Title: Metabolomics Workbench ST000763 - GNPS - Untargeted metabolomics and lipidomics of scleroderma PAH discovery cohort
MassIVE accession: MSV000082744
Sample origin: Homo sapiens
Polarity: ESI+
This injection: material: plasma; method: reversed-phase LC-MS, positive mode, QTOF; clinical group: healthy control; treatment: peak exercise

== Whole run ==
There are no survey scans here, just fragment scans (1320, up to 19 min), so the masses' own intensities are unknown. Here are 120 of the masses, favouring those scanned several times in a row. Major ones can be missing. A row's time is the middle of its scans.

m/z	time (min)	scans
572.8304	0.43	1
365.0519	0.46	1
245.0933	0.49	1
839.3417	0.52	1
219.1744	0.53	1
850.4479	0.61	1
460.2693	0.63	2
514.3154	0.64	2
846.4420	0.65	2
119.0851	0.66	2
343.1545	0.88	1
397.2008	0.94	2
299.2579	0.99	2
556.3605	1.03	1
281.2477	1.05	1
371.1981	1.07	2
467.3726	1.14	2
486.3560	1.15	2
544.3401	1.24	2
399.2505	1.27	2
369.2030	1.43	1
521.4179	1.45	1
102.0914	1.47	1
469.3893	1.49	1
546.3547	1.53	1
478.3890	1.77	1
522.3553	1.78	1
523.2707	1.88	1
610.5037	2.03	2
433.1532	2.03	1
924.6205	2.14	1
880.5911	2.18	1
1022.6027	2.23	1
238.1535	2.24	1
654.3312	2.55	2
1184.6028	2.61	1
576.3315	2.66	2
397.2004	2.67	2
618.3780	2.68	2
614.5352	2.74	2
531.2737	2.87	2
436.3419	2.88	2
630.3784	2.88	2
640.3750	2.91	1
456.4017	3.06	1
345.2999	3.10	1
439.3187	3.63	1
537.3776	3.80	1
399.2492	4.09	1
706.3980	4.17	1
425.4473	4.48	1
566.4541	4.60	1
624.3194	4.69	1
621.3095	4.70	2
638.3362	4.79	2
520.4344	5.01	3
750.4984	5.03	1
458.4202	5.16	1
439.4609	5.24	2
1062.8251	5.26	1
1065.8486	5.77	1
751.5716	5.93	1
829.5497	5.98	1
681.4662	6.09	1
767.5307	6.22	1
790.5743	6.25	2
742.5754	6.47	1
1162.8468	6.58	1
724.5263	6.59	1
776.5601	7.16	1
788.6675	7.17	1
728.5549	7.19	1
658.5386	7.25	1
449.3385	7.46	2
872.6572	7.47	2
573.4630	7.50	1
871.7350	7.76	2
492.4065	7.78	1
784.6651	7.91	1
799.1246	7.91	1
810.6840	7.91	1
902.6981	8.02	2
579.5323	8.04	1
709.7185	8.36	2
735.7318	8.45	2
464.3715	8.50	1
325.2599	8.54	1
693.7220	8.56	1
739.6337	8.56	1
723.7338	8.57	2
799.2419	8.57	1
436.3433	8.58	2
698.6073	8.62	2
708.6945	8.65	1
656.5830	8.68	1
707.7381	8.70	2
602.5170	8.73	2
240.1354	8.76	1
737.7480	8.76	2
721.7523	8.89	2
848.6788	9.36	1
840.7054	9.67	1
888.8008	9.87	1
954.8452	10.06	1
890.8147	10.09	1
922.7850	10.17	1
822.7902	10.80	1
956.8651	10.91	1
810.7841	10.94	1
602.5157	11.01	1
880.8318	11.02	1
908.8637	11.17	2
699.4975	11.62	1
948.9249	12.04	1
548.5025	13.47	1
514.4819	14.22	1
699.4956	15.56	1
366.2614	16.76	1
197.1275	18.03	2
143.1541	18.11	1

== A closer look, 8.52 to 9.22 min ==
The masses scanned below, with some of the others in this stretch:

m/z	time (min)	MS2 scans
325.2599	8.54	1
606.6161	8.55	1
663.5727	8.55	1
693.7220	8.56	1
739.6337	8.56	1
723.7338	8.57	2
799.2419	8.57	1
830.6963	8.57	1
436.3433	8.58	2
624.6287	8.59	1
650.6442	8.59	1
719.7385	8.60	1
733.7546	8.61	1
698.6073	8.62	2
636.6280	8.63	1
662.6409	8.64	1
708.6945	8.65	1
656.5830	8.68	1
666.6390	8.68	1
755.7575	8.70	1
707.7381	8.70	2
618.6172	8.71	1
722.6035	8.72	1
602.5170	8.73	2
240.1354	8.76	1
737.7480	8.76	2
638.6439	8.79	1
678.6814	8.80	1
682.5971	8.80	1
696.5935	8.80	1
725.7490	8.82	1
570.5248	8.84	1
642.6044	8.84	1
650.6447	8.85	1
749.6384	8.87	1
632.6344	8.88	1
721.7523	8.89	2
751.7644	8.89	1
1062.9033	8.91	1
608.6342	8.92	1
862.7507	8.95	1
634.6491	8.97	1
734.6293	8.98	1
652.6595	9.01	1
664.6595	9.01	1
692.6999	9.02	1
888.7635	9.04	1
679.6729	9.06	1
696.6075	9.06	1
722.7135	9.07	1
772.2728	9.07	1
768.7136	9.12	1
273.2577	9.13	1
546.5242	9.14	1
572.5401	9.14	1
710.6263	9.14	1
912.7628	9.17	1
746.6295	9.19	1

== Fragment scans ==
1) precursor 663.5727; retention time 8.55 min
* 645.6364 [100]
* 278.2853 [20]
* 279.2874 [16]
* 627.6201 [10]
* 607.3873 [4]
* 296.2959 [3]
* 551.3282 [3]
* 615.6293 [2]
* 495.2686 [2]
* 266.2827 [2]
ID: Best ion formula, uncertain: C45H75O3+. A better scan would help confirm this. Some main peaks are unassigned, so the spectrum may be mixed.

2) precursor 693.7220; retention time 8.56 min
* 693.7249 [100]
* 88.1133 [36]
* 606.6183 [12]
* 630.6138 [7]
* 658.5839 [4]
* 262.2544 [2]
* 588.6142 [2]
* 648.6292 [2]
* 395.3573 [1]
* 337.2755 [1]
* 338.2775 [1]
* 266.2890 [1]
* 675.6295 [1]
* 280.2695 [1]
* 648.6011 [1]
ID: Reads as inorganic or metal-containing ion. A better scan would help confirm this. Estimated probability 0.78.

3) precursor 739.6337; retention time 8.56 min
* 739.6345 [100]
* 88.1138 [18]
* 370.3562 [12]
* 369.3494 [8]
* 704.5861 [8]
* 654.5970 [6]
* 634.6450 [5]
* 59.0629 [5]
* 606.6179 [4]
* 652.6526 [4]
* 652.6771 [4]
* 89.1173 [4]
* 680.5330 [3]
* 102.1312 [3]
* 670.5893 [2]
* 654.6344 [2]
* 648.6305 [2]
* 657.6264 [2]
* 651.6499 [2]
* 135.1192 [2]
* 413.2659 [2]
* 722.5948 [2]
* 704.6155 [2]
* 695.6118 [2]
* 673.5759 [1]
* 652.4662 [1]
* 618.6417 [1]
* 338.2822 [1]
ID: Ion formula C47H83N2O4+; adduct and structure open. This ion alone may not settle the call.

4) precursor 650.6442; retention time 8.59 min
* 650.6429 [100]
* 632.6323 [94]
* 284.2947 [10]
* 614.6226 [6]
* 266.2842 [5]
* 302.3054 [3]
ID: Ion formula C42H84NO3+; adduct and structure open. Estimated probability 1.00. Likely class: Sphingolipids.
Fragment ions: m/z 266.2842 C18H36N+; m/z 284.2947 C18H38NO+; m/z 614.6226 C42H80NO+ loss of 2 H2O; m/z 632.6323 C42H82NO2+ loss of H2O; m/z 650.6429 C42H84NO3+ (precursor)

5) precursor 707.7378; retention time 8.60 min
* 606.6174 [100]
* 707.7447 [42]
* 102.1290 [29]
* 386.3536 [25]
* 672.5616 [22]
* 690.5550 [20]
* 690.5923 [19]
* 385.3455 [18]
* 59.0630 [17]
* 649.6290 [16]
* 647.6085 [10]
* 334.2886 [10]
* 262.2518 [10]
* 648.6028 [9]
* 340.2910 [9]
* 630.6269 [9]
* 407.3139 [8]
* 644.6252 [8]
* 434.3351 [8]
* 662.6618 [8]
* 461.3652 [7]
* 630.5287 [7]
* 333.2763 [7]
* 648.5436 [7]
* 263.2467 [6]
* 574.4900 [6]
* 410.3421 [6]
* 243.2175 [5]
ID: Tentative formulas, best first: C46H95N2O2+ 0.09.

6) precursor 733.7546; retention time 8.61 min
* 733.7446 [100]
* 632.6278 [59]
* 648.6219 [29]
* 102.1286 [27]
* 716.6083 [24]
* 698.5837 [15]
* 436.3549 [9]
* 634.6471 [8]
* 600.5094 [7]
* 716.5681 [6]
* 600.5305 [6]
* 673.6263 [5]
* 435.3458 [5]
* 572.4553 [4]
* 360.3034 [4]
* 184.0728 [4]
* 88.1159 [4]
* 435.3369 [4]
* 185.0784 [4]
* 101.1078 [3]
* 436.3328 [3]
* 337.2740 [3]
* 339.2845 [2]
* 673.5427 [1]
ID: By mass alone: 102.1286 C6H16N+, 101.1078 C5H13N2+.

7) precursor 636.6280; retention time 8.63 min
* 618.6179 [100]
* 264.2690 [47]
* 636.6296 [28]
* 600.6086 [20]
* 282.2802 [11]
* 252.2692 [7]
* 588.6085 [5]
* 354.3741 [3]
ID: Level 3: Cer 18:1;O2/23:0 | C41H81NO3 | [M+H]+.
Fragment ions: m/z 252.2692 C17H34N+; m/z 264.2690 C18H34N+; m/z 282.2802 C18H36NO+; m/z 588.6085 C40H78NO+ loss of CH4O2; m/z 600.6086 C41H78NO+ loss of 2 H2O; m/z 618.6179 C41H80NO2+ loss of H2O; m/z 636.6296 C41H82NO3+ (precursor)

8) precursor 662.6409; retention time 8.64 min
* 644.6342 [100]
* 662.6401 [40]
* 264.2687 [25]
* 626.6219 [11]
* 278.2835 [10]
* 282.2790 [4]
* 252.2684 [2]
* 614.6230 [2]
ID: A weak lead: Cer 43:2;O2, C43H83NO3, [M+H]+. Estimated probability 0.58.
Fragment ions: m/z 264.2687 C18H34N+; m/z 278.2835 C19H36N+; m/z 282.2790 C18H36NO+; m/z 626.6219 C43H80NO+ loss of 2 H2O; m/z 644.6342 C43H82NO2+ loss of H2O; m/z 662.6401 C43H84NO3+ (precursor)

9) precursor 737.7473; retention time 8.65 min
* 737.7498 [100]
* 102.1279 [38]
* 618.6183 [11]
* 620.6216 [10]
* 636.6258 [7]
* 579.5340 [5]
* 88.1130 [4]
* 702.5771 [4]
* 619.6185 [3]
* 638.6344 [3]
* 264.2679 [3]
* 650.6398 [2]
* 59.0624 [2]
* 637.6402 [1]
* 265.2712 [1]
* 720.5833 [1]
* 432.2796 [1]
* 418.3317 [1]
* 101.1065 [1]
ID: By mass alone: 102.1279 C6H16N+, 88.1130 C5H14N+. Tentative formulas, best first: C47H97N2O3+ 0.22.

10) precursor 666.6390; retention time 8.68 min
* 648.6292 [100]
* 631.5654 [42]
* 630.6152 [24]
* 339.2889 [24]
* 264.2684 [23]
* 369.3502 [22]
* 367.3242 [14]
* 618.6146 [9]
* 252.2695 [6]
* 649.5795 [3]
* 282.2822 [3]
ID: Probably Cer 42:1;O3, C42H83NO4, as [M+H]+. A better scan would help confirm this. Estimated probability 0.75.
Fragment ions: m/z 252.2695 C17H34N+; m/z 264.2684 C18H34N+; m/z 339.2889 C21H39O3+; m/z 648.6292 C42H82NO3+ loss of H2O

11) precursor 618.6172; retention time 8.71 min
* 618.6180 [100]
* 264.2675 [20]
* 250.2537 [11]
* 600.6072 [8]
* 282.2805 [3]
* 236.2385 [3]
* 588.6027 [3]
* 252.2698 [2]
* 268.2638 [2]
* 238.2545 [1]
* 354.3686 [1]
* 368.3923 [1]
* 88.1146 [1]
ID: Elutes with scan 7, and together they fit one molecule, C41H81NO3, as [M+H]+ there and [M+H-H2O]+ here. That would make the ion C41H80NO2+.
Fragment ions: m/z 236.2385 C16H30N+; m/z 238.2545 C16H32N+; m/z 250.2537 C17H32N+; m/z 252.2698 C17H34N+; m/z 268.2638 C17H34NO+; m/z 282.2805 C18H36NO+; m/z 600.6072 C41H78NO+ loss of H2O; m/z 618.6180 C41H80NO2+ (precursor)

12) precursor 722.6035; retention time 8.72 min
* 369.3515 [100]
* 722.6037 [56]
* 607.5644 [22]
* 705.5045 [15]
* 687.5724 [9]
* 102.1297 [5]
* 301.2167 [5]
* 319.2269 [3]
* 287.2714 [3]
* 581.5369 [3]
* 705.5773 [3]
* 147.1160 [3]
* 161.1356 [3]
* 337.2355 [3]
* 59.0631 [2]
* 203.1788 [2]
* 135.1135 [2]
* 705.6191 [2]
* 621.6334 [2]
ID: Probably CE 20:4;O2, C47H76O4, as [M+NH4]+. Estimated probability 0.85.
Fragment ions: m/z 301.2167 C20H29O2+; m/z 369.3515 C27H45+; m/z 607.5644 C39H75O4+; m/z 687.5724 C47H75O3+ loss of H2O + NH3; m/z 722.6037 C47H80NO4+ (precursor)

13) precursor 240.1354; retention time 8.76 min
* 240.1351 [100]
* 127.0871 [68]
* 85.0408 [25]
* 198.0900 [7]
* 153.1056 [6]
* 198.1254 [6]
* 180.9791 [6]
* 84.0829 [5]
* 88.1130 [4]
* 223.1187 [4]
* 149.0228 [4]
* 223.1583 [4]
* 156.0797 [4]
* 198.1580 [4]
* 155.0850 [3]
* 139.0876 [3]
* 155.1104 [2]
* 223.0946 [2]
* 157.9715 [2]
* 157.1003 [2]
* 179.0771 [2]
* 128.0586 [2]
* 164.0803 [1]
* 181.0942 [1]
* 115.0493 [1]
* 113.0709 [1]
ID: By mass alone: 127.0871 C6H11N2O+, 88.1130 C5H14N+.

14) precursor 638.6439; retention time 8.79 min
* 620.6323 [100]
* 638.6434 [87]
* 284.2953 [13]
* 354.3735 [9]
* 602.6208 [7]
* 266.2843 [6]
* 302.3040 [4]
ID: Ion formula C41H84NO3+; adduct and structure open. Estimated probability 1.00. Likely class: Sphingolipids.
Fragment ions: m/z 266.2843 C18H36N+; m/z 284.2953 C18H38NO+; m/z 354.3735 C23H48NO+; m/z 620.6323 C41H82NO2+ loss of H2O; m/z 638.6434 C41H84NO3+ (precursor)

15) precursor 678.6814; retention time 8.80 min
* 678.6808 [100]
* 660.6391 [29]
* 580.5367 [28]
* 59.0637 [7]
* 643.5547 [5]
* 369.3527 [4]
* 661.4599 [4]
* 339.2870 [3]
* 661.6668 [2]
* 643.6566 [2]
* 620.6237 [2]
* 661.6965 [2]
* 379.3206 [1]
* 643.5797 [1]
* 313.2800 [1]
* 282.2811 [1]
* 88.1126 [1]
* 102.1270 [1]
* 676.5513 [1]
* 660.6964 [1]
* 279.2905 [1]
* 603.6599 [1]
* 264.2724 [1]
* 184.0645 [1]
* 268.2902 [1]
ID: Reads as inorganic or metal-containing ion. Estimated probability 0.80.

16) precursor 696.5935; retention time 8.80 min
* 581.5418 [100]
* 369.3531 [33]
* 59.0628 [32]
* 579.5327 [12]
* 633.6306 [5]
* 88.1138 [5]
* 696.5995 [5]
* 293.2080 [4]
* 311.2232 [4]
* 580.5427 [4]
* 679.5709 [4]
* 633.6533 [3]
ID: Best ion formula, uncertain: C45H78NO4+. Estimated probability 0.73. Likely class: Steroids and steroid derivatives.
Fragment ions: m/z 369.3531 C27H45+; m/z 579.5327 C37H71O4+; m/z 696.5995 C45H78NO4+ (precursor)

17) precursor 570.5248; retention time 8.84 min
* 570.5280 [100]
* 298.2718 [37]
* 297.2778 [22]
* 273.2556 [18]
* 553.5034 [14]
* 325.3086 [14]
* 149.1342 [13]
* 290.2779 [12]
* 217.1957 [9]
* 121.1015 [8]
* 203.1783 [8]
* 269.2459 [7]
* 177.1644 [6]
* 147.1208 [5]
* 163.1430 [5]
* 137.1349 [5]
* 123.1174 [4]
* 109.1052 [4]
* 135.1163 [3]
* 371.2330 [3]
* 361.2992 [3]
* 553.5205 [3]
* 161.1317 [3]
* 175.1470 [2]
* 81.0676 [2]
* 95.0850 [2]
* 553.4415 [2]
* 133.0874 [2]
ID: By mass alone: 135.1163 C10H15+, 123.1174 C9H15+, 121.1015 C9H13+, 95.0850 C7H11+.

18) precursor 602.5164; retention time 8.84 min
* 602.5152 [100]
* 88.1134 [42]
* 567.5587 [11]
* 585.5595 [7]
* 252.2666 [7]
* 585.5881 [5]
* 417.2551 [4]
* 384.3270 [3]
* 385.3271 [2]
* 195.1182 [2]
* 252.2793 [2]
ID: Best ion formula, uncertain: C38H68NO4+. A better scan would help confirm this.

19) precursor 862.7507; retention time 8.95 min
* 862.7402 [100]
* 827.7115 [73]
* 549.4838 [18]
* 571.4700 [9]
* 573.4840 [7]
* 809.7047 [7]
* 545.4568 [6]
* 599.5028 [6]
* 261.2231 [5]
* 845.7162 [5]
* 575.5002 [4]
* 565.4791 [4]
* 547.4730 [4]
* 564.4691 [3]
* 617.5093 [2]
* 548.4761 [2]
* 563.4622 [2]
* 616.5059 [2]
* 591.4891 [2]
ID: Ion C53H100NO7+, likely [M+NH4]+ of C53H96O7; structure open. Estimated probability 0.92.
Fragment ions: m/z 261.2231 C18H29O+; m/z 545.4568 C35H61O4+; m/z 547.4730 C35H63O4+; m/z 809.7047 C53H93O5+ loss of 2 H2O + NH3; m/z 827.7115 C53H95O6+ loss of H2O + NH3

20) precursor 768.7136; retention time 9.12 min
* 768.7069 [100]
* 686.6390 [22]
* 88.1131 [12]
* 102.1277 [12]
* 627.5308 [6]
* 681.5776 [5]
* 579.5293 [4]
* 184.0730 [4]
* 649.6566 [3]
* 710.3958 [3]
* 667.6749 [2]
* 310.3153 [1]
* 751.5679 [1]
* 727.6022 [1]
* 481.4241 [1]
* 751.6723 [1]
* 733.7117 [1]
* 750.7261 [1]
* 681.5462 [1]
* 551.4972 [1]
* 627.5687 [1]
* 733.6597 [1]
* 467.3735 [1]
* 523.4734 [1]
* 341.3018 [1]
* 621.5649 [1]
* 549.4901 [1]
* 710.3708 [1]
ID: By mass alone: 102.1277 C6H16N+, 88.1131 C5H14N+.

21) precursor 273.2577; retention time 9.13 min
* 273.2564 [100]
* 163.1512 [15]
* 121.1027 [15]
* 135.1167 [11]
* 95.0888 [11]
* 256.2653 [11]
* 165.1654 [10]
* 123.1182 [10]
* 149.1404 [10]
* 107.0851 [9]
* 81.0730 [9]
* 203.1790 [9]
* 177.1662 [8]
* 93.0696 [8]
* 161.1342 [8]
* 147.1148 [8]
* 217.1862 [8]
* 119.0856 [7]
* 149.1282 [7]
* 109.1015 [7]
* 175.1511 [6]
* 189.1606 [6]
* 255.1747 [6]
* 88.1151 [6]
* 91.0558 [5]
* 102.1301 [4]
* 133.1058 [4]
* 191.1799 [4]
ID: Ion formula C20H33+; adduct and structure open.

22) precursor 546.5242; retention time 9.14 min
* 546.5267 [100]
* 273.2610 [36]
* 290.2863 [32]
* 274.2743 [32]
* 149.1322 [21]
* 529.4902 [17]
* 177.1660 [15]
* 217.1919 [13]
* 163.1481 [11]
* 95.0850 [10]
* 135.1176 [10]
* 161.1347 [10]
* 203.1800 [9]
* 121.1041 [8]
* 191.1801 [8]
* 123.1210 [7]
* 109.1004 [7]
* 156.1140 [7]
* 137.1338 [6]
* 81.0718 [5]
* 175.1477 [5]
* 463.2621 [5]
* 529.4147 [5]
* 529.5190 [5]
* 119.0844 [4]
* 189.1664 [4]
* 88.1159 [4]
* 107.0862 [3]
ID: Ion formula C36H68NO2+; adduct and structure open. Estimated probability 0.99.
Fragment ions: m/z 95.0850 C7H11+; m/z 107.0862 C8H11+; m/z 109.1004 C8H13+; m/z 135.1176 C10H15+; m/z 149.1322 C11H17+; m/z 163.1481 C12H19+; m/z 175.1477 C13H19+; m/z 191.1801 C14H23+; m/z 203.1800 C15H23+; m/z 274.2743 C16H36NO2+; m/z 290.2863 C20H36N+; m/z 546.5267 C36H68NO2+ (precursor)

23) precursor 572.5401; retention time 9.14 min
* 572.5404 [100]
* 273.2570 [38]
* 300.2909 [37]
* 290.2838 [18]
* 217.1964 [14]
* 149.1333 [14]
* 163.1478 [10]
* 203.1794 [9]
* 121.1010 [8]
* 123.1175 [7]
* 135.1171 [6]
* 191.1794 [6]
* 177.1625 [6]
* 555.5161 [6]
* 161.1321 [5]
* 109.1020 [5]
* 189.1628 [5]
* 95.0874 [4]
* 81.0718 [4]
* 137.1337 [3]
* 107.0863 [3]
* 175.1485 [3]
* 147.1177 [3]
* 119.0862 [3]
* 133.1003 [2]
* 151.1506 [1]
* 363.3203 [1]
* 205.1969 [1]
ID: Ion formula C38H70NO2+; adduct and structure open. Estimated probability 0.95.
Fragment ions: m/z 107.0863 C8H11+; m/z 109.1020 C8H13+; m/z 119.0862 C9H11+; m/z 121.1010 C9H13+; m/z 123.1175 C9H15+; m/z 135.1171 C10H15+; m/z 137.1337 C10H17+; m/z 147.1177 C11H15+; m/z 149.1333 C11H17+; m/z 161.1321 C12H17+; m/z 163.1478 C12H19+; m/z 175.1485 C13H19+; m/z 191.1794 C14H23+; m/z 203.1794 C15H23+; m/z 217.1964 C16H25+; m/z 273.2570 C20H33+; m/z 290.2838 C20H36N+; m/z 300.2909 C18H38NO2+; m/z 555.5161 C38H67O2+ loss of NH3; m/z 572.5404 C38H70NO2+ (precursor)

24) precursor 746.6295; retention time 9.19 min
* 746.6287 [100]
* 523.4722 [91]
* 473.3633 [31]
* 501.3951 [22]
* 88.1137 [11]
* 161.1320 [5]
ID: Best ion formula, uncertain: C46H84NO6+.
Fragment ions: m/z 161.1320 C12H17+; m/z 473.3633 C30H49O4+; m/z 501.3951 C32H53O4+; m/z 523.4722 C33H63O4+; m/z 746.6287 C46H84NO6+ (precursor)

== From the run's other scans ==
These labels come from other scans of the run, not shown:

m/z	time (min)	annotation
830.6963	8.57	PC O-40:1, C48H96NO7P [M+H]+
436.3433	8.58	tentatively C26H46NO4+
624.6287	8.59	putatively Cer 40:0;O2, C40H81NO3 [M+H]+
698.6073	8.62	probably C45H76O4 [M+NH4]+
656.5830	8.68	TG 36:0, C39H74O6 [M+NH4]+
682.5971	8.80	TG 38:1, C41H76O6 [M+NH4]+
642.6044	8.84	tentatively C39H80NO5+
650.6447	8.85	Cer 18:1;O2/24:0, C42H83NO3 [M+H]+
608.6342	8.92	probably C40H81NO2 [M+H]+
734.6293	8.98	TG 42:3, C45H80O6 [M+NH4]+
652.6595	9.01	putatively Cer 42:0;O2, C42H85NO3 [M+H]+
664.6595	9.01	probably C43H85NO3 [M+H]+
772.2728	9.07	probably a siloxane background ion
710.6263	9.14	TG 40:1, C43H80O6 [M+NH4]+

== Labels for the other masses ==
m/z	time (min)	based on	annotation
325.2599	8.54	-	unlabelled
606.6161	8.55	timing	probably [M+H-H2O]+ of the molecule that gives 624.6287 (putatively Cer 40:0;O2)
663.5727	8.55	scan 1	tentatively C45H75O3+ (the spectrum may be mixed)
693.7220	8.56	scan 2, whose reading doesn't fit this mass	unlabelled
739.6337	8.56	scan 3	probably C47H83N2O4+
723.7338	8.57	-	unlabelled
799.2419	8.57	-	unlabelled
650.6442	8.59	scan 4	C42H84NO3+
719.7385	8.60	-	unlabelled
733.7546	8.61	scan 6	unlabelled
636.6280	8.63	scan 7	Cer 18:1;O2/23:0, C41H81NO3 [M+H]+
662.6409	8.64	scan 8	tentatively Cer 43:2;O2, C43H83NO3 [M+H]+
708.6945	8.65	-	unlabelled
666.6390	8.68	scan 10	likely Cer 42:1;O3, C42H83NO4 [M+H]+
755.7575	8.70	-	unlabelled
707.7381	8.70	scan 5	unlabelled
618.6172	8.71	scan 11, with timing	probably [M+H-H2O]+ of the molecule that gives 636.6280 (Cer 18:1;O2/23:0)
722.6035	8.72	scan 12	likely CE 20:4;O2, C47H76O4 [M+NH4]+
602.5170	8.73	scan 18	tentatively C38H68NO4+
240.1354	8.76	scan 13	unlabelled
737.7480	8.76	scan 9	unlabelled
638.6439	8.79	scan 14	C41H84NO3+
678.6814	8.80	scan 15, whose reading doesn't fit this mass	unlabelled
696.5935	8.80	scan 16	tentatively C45H78NO4+
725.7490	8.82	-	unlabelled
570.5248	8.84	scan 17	unlabelled
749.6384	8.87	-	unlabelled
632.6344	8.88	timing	probably [M+H-H2O]+ of the molecule that gives 650.6447 (Cer 18:1;O2/24:0)
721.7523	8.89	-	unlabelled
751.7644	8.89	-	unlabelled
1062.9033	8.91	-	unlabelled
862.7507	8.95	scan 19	probably C53H96O7 [M+NH4]+
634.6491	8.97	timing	probably [M+H-H2O]+ of the molecule that gives 652.6595 (putatively Cer 42:0;O2)
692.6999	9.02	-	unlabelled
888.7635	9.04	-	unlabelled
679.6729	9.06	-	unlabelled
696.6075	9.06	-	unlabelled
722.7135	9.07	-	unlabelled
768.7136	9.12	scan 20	unlabelled
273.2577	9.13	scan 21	probably C20H33+
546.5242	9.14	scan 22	C36H68NO2+
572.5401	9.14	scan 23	C38H70NO2+
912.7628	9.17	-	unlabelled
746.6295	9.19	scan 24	tentatively C46H84NO6+

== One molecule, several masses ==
- At 8.59 min, 2 masses probably come from one molecule, putatively Cer 40:0;O2 (C40H81NO3): 624.6287 [M+H]+ and 606.6161 [M+H-H2O]+.
- At 8.63 min, 2 masses probably come from one molecule, Cer 18:1;O2/23:0 (C41H81NO3): 636.6280 [M+H]+ and 618.6172 [M+H-H2O]+.
- At 8.85 min, 2 masses probably come from one molecule, Cer 18:1;O2/24:0 (C42H83NO3): 650.6447 [M+H]+ and 632.6344 [M+H-H2O]+.
- At 9.01 min, 2 masses probably come from one molecule, putatively Cer 42:0;O2 (C42H85NO3): 652.6595 [M+H]+ and 634.6491 [M+H-H2O]+.